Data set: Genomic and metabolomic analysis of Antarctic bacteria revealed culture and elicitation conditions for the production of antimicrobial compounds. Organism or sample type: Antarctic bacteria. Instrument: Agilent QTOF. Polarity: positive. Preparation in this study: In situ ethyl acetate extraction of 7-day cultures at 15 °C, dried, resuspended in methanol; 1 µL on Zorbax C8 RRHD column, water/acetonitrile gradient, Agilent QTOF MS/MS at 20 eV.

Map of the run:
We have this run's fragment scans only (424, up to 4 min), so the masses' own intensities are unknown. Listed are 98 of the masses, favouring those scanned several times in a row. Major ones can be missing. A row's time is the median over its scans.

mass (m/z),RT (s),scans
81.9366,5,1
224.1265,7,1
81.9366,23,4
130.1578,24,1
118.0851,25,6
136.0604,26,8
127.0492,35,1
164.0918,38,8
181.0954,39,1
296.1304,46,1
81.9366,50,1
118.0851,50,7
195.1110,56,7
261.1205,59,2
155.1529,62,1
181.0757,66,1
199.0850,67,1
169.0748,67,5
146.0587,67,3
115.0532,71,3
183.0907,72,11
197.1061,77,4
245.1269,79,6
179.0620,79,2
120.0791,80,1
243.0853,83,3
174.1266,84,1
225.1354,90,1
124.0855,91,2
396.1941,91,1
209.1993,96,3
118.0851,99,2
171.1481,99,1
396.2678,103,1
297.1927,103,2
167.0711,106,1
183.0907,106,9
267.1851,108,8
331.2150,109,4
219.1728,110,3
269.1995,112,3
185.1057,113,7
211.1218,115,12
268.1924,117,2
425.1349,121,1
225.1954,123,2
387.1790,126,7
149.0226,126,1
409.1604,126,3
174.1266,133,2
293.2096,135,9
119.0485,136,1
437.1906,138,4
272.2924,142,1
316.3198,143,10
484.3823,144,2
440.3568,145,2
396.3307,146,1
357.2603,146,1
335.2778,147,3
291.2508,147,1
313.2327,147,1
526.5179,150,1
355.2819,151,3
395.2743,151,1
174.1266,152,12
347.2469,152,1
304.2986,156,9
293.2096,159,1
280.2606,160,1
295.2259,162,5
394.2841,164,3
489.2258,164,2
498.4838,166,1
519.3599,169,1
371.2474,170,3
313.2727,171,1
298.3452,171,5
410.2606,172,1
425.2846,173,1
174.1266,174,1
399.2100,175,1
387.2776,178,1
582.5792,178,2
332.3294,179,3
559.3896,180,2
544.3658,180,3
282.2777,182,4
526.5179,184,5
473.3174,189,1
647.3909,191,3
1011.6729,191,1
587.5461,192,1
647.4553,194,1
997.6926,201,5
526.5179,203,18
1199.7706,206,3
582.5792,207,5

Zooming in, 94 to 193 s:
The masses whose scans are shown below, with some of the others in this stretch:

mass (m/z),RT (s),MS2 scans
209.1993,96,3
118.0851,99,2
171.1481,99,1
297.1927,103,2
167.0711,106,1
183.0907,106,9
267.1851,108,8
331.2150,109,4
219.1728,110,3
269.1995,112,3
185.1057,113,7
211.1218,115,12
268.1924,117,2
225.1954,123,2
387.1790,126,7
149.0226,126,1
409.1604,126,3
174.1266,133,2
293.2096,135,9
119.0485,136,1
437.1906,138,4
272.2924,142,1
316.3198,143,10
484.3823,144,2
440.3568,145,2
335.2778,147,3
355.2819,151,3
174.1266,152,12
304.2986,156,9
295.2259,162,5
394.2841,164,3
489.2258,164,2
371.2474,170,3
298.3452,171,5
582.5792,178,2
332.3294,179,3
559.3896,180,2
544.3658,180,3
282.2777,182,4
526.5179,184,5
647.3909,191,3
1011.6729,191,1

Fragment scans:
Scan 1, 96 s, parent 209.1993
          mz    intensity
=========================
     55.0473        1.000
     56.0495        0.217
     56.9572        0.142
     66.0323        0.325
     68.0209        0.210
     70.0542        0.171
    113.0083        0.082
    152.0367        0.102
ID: Tentative composition C13H25N2+. This scan alone may not settle the call. Some main peaks are unassigned, so the spectrum may be mixed.

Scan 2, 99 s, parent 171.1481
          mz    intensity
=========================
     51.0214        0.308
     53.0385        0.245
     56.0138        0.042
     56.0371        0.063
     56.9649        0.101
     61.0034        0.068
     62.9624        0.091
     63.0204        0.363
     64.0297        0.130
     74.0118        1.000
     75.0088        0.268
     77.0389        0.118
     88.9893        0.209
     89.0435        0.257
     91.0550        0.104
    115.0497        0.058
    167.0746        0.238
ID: Tentative composition C9H19N2O+. This scan alone may not settle the call. Some main peaks are unassigned, so the spectrum may be mixed.

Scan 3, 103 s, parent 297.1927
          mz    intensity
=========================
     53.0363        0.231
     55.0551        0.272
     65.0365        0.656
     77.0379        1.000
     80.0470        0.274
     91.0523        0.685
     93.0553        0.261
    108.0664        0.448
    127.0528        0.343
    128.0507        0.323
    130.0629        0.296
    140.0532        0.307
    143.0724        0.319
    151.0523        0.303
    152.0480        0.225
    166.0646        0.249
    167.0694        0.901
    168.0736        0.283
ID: Ion C19H25N2O+, likely [M+H]+ of C19H24N2O; structure open. Some main peaks are unassigned, so the spectrum may be mixed.

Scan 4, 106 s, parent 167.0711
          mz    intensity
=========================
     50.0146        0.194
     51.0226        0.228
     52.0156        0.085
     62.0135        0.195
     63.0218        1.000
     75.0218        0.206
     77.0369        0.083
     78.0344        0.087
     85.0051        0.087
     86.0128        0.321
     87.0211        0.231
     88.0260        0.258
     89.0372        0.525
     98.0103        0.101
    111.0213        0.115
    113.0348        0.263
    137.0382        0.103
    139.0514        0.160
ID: Not annotated.

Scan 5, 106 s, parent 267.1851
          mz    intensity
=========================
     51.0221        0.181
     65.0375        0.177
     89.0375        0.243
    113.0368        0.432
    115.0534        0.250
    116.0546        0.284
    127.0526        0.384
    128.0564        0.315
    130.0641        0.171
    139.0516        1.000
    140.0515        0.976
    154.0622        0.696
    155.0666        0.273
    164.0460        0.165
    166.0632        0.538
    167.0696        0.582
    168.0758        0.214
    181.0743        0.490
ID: Likely calcium adduct ion: CaC14H29NO+. Estimated probability 0.55.

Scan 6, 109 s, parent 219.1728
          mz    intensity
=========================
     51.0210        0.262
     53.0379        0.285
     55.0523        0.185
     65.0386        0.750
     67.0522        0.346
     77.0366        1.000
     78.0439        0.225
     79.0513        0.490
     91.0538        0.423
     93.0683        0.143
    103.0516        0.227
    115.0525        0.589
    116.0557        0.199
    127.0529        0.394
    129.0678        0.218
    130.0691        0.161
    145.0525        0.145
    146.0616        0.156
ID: Composition C15H23O+; not identified further. This scan alone may not settle the call. Some main peaks are unassigned, so the spectrum may be mixed.

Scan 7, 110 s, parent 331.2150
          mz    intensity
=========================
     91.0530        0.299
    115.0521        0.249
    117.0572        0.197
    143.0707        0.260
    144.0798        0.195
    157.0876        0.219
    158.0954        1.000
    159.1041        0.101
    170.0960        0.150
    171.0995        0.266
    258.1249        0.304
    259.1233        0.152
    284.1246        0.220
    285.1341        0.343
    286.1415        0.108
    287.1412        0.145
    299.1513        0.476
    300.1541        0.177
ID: [M]+ of C23H27N2; best candidate, uncertain: CN1C(=CC2=[N+](C)c3ccccc3C2(C)C)C(C)(C)c2ccccc21. Estimated probability 0.58.
Annotated peaks: m/z 259.1233 C18H15N2+ | m/z 258.1249 C19H16N+ | m/z 170.0960 C12H12N+ | m/z 158.0954 C11H12N+ | m/z 144.0798 C10H10N+ | m/z 91.0530 C7H7+
Possible structures for C23H27N2 [M]+ (probability): CN1C(=CC2=[N+](C)c3ccccc3C2(C)C)C(C)(C)c2ccccc21 58% | something else 42%

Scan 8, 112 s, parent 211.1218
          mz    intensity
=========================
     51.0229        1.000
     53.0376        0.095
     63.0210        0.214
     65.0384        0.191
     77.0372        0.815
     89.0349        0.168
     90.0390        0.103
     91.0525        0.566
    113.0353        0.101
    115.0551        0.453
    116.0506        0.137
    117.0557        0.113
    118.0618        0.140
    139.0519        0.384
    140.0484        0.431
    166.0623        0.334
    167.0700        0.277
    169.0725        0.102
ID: Ion C14H15N2+, likely [M+H]+ of C14H14N2; structure open. Estimated probability 0.88.
Annotated peaks: m/z 140.0484 C10H6N+ | m/z 116.0506 C8H6N+ | m/z 115.0551 C9H7+ | m/z 91.0525 C7H7+ | m/z 77.0372 C6H5+ | m/z 65.0384 C5H5+ | m/z 53.0376 C4H5+ | m/z 51.0229 C4H3+
Possible structures for C14H14N2 [M+H]+ (probability): N,N-diphenylaziridin-1-amine, c1ccc(N(c2ccccc2)N2CC2)cc1 7% | 2-ethenyl-1,1-diphenylhydrazine, C=CNN(c1ccccc1)c1ccccc1 5% | something else 88%

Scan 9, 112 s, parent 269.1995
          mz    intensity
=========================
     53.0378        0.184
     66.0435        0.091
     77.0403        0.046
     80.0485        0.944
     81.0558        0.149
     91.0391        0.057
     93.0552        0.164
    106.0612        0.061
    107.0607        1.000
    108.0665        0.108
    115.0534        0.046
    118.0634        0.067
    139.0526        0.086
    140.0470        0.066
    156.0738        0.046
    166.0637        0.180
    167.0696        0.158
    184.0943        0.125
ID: Likely 6PPD, CC(C)CC(C)Nc1ccc(Nc2ccccc2)cc1 (C18H24N2, [M+H]+). Estimated probability 0.88. Likely class: Organonitrogen compounds.
Annotated peaks: m/z 139.0526 C11H7+ | m/z 118.0634 C8H8N+ | m/z 115.0534 C9H7+ | m/z 107.0607 C6H7N2+ | m/z 80.0485 C5H6N+ | m/z 53.0378 C4H5+
Possible structures for C18H24N2 [M+H]+ (probability): 6PPD, CC(C)CC(C)Nc1ccc(Nc2ccccc2)cc1 88% | 4-N-hexan-2-yl-1-N-phenylbenzene-1,4-diamine, CCCCC(C)Nc1ccc(Nc2ccccc2)cc1 4% | something else 8%

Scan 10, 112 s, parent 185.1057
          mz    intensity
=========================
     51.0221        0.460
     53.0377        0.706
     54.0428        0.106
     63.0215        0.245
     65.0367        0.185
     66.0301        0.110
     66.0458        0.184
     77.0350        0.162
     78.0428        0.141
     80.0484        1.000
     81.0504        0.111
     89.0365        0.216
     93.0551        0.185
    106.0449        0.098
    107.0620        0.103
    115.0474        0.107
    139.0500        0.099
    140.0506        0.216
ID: Ion C12H13N2+, likely [M+H]+ of C12H12N2; structure open. This scan alone may not settle the call. Estimated probability 0.93.
Annotated peaks: m/z 140.0506 C10H6N+ | m/z 80.0484 C5H6N+ | m/z 65.0367 C5H5+ | m/z 63.0215 C5H3+ | m/z 53.0377 C4H5+ | m/z 51.0221 C4H3+
Possible structures for C12H12N2 [M+H]+ (probability): N-Phenyl-1,4-benzenediamine, Nc1ccc(Nc2ccccc2)cc1 8% | 2-N-phenylbenzene-1,2-diamine, Nc1ccccc1Nc1ccccc1 4% | something else 88%

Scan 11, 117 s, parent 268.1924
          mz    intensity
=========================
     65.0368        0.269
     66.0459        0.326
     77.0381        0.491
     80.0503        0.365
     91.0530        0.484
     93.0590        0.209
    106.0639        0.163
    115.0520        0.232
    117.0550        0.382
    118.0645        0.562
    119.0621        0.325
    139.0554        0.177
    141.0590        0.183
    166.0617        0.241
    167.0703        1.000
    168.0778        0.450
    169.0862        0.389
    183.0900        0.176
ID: Fragments with one fitting formula: 80.0503 C5H6N+. Candidate ion formulas, none certain: C15H26NO3+ 0.23.

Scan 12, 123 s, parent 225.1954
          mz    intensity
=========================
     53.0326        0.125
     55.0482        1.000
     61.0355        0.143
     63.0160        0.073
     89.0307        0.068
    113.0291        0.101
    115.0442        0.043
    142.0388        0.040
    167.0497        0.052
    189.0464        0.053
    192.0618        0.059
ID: Composition C13H25N2O+; not identified further. This scan alone may not settle the call. Some main peaks are unassigned, so the spectrum may be mixed.

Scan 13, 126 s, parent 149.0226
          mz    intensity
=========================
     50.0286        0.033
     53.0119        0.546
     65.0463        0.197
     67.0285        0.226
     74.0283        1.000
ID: Tentative composition C8H5O3+. This scan alone may not settle the call. Some main peaks are unassigned, so the spectrum may be mixed.

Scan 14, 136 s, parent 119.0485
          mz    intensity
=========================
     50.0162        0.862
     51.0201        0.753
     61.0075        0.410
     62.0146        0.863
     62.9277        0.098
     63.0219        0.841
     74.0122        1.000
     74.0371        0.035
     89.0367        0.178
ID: Ion C8H7O+, likely [M+H]+ of C8H6O; structure open. Estimated probability 0.91.
Annotated peaks: m/z 89.0367 C7H5+ | m/z 63.0219 C5H3+

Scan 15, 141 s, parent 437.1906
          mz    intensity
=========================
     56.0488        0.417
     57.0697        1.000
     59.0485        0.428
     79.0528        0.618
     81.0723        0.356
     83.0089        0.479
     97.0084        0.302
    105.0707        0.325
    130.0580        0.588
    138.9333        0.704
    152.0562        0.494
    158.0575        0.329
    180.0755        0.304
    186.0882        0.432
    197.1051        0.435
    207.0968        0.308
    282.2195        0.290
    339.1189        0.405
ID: Tentative composition C24H30NaO6+. This scan alone may not settle the call. Estimated probability 0.79.
Annotated peaks: m/z 207.0968 C10H16NaO3+ | m/z 105.0707 C8H9+ | m/z 83.0089 C2H4NaO2+ | m/z 59.0485 C3H7O+ | m/z 57.0697 C4H9+
Possible structures for C24H30O6 [M+Na]+ (probability): Eplerenone, COC(=O)C1CC2=CC(=O)CCC2(C)C23OC2CC2(C)C(CCC24CCC(=O)O4)C13 24% | something else 76%

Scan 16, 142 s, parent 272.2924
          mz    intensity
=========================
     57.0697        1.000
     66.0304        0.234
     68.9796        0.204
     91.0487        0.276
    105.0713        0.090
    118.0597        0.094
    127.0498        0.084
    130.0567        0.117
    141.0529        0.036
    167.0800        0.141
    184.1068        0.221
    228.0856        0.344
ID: Tentative composition C17H38NO+. This scan alone may not settle the call. Some main peaks are unassigned, so the spectrum may be mixed.

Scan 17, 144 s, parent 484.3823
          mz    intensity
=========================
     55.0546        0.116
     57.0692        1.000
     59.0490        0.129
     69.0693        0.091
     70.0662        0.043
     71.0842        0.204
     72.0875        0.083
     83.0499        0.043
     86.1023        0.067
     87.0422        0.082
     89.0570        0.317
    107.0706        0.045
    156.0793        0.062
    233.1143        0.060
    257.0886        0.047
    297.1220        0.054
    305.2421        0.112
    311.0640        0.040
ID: Ion C24H54NO8+, likely [M+NH4]+ of C24H50O8; structure open. Estimated probability 0.86. Likely class: Organooxygen compounds.
Annotated peaks: m/z 156.0793 C11H10N+ | m/z 107.0706 C4H11O3+ | m/z 87.0422 C4H7O2+ | m/z 83.0499 C5H7O+ | m/z 71.0842 C5H11+ | m/z 69.0693 C5H9+ | m/z 59.0490 C3H7O+ | m/z 57.0692 C4H9+ | m/z 55.0546 C4H7+
Possible structures for C24H50O8 [M+NH4]+ (probability): CCCCCCCCCCOCCOCCOCCOCCOCCOCCOCCO 50% | CC(C)CCCCCCCOCCOCCOCCOCCOCCOCCOCCO 5% | CCCCCCCCOCCOCCOCCOCCOCCOCCOCCOCC 4% | something else 41%

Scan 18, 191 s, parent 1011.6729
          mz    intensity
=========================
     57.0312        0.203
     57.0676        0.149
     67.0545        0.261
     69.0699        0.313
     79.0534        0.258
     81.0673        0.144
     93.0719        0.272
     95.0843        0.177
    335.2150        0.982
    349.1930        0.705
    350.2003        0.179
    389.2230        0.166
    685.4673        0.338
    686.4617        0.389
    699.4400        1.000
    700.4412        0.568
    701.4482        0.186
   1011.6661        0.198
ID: Tentative composition C57H96NaO13+.
Annotated peaks: m/z 1011.6661 precursor | m/z 335.2150 C18H32NaO4+ | m/z 79.0534 C6H7+ | m/z 69.0699 C5H9+ | m/z 67.0545 C5H7+

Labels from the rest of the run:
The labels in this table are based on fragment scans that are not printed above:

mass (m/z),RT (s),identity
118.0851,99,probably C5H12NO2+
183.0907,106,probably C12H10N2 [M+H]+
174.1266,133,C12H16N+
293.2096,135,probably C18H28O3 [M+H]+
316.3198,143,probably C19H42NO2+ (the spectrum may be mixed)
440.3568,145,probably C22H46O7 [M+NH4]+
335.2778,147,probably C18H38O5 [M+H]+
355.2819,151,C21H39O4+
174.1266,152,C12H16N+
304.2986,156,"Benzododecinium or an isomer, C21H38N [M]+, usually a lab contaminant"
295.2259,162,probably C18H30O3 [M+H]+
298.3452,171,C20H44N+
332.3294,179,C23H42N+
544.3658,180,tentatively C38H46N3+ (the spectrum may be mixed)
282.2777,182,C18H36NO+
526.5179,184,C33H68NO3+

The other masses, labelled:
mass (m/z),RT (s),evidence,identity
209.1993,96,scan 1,tentatively C13H25N2+ (the spectrum may be mixed)
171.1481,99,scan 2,tentatively C9H19N2O+ (the spectrum may be mixed)
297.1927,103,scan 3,probably C19H24N2O [M+H]+ (the spectrum may be mixed)
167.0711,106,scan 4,unassigned
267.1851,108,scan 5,probably a calcium adduct ion
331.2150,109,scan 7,"tentatively CN1C(=CC2=[N+](C)c3ccccc3C2(C)C)C(C)(C)c2ccccc21, C23H27N2 [M]+, usually a lab contaminant"
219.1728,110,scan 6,probably C15H23O+ (the spectrum may be mixed)
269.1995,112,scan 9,"likely 6PPD, C18H24N2 [M+H]+, usually a lab contaminant"
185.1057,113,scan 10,probably C12H12N2 [M+H]+
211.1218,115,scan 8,probably C14H14N2 [M+H]+
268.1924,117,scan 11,unassigned
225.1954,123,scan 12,probably C13H25N2O+ (the spectrum may be mixed)
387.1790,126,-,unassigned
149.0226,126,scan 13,tentatively C8H5O3+ (the spectrum may be mixed)
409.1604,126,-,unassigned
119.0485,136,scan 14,probably C8H6O [M+H]+
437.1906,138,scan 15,tentatively C24H30NaO6+
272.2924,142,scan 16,tentatively C17H38NO+ (the spectrum may be mixed)
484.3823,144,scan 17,probably C24H50O8 [M+NH4]+
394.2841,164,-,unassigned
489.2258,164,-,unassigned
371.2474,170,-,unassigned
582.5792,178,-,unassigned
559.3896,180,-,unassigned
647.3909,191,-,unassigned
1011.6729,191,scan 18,tentatively C57H96NaO13+